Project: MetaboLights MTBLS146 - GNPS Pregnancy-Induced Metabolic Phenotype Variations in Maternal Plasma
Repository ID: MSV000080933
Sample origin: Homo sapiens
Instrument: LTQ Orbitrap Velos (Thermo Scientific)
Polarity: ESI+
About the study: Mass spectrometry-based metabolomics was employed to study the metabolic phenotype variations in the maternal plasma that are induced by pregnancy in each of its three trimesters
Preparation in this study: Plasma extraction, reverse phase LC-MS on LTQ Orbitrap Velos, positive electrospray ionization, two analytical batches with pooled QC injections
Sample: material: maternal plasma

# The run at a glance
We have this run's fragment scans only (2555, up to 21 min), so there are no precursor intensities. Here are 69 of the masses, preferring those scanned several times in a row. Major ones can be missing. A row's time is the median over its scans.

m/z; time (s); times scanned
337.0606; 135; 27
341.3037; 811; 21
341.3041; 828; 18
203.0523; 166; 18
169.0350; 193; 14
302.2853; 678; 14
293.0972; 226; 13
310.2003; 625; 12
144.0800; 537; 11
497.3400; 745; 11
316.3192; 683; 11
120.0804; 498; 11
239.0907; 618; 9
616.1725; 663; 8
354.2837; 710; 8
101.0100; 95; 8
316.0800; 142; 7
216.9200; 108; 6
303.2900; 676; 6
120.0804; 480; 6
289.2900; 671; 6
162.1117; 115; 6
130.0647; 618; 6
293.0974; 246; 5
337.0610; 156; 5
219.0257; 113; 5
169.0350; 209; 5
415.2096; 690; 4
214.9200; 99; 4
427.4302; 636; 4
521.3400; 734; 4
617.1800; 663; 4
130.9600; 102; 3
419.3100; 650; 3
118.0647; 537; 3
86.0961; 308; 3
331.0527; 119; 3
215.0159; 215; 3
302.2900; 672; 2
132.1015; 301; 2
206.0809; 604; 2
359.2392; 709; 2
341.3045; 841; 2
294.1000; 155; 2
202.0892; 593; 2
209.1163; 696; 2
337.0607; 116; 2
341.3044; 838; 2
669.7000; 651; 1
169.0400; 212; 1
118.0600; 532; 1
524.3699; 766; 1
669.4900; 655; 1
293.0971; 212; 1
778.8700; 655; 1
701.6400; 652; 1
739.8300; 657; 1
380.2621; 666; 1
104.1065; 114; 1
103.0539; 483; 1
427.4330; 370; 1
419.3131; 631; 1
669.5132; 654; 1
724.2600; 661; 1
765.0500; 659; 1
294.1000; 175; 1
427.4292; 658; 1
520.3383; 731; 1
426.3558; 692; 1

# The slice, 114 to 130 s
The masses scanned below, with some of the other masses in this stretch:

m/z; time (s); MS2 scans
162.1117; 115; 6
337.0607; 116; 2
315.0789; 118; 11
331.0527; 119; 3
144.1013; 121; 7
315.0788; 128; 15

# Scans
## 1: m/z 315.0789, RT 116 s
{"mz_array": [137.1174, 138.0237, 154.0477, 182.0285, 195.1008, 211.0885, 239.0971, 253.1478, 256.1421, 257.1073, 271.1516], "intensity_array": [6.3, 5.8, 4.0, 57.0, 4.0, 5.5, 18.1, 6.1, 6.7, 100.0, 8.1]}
Best ion formula, uncertain: C10H16N2NaO8+. This scan alone may not settle the call. Some main peaks are unassigned, so the spectrum may be mixed.

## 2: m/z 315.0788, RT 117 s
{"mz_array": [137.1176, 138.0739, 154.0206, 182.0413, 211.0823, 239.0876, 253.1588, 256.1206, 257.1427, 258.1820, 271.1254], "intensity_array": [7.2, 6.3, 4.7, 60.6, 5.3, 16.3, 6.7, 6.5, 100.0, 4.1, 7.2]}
Best ion formula, uncertain: C10H16N2NaO8+. This scan alone may not settle the call. Some main peaks are unassigned, so the spectrum may be mixed.

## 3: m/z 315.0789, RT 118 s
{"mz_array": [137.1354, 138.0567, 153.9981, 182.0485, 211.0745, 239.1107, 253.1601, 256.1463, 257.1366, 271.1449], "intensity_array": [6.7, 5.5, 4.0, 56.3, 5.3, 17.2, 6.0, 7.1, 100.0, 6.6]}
Composition C10H16N2NaO8+; not identified further. This scan alone may not settle the call. Some main peaks are unassigned, so the spectrum may be mixed.

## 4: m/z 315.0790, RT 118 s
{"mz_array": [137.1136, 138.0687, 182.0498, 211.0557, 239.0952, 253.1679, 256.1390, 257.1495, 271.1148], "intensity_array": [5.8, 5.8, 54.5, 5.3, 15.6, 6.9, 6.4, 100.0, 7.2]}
Composition C10H16N2NaO8+; not identified further. This scan alone may not settle the call. Some main peaks are unassigned, so the spectrum may be mixed.

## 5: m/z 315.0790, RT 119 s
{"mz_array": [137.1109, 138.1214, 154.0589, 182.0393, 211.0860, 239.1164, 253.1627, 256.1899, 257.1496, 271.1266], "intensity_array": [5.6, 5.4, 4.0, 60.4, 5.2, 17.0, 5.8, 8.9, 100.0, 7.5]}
Best ion formula, uncertain: C10H16N2NaO8+. This scan alone may not settle the call. Some main peaks are unassigned, so the spectrum may be mixed.

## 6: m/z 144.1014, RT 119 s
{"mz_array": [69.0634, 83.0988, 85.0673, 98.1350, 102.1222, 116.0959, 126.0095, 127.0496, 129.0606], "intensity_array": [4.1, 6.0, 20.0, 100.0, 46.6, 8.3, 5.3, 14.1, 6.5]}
Best ion formula, uncertain: C7H14NO2+. This scan alone may not settle the call. Some main peaks are unassigned, so the spectrum may be mixed.

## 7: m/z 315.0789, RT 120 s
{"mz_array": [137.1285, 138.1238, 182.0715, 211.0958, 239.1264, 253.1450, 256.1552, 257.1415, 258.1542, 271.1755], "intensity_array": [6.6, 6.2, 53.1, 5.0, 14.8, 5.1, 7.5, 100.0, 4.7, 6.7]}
Composition C10H16N2NaO8+; not identified further. This scan alone may not settle the call. Some main peaks are unassigned, so the spectrum may be mixed.

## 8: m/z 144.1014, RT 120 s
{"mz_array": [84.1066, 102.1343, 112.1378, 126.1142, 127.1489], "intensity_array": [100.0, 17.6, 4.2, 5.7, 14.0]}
Best ion formula, uncertain: C7H14NO2+. Some main peaks are unassigned, so the spectrum may be mixed.

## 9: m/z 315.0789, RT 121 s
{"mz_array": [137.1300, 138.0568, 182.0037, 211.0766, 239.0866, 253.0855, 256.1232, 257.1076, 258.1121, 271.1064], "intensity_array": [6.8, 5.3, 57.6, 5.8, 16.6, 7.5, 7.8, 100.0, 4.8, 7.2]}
Best ion formula, uncertain: C10H16N2NaO8+. This scan alone may not settle the call. Some main peaks are unassigned, so the spectrum may be mixed.

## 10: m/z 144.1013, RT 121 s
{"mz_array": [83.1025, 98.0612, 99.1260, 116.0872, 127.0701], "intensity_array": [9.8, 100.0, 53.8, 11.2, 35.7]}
Best ion formula, uncertain: C7H14NO2+. This scan alone may not settle the call. Some main peaks are unassigned, so the spectrum may be mixed.

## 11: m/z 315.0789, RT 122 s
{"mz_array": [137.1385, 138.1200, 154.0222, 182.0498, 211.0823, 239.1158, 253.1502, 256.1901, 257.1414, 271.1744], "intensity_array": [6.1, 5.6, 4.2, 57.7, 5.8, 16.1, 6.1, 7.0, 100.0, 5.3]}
Composition C10H16N2NaO8+; not identified further. This scan alone may not settle the call. Some main peaks are unassigned, so the spectrum may be mixed.

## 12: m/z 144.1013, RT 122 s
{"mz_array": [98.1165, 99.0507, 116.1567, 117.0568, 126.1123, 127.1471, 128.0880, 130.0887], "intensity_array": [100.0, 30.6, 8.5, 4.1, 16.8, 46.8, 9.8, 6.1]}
Best ion formula, uncertain: C7H14NO2+. This scan alone may not settle the call. Some main peaks are unassigned, so the spectrum may be mixed.

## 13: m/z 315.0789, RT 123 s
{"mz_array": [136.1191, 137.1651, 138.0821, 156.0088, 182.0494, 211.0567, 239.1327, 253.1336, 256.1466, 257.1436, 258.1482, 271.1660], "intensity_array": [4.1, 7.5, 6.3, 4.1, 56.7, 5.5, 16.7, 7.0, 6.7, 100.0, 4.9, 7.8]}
Composition C10H16N2NaO8+; not identified further. This scan alone may not settle the call. Some main peaks are unassigned, so the spectrum may be mixed.

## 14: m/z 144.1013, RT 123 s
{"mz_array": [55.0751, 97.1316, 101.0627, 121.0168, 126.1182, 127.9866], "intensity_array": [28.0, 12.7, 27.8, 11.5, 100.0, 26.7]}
Best ion formula, uncertain: C7H14NO2+. This scan alone may not settle the call. Some main peaks are unassigned, so the spectrum may be mixed.

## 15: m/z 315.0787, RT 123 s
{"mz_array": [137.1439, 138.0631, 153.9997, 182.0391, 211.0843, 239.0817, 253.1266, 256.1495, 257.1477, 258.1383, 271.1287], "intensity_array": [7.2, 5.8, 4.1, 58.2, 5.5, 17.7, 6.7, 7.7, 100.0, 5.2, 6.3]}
Best ion formula, uncertain: C10H16N2NaO8+. This scan alone may not settle the call. Some main peaks are unassigned, so the spectrum may be mixed.

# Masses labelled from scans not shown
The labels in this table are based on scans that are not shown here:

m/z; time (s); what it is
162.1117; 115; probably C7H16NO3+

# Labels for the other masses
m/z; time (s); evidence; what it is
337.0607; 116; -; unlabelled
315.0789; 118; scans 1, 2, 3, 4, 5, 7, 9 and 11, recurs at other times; tentatively C10H16N2NaO8+ (the spectrum may be mixed) (perhaps background, or a peak's tail)
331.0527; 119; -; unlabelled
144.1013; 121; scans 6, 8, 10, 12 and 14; tentatively C7H14NO2+ (the spectrum may be mixed)
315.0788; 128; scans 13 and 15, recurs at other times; probably C10H16N2NaO8+ (the spectrum may be mixed) (perhaps background, or a peak's tail)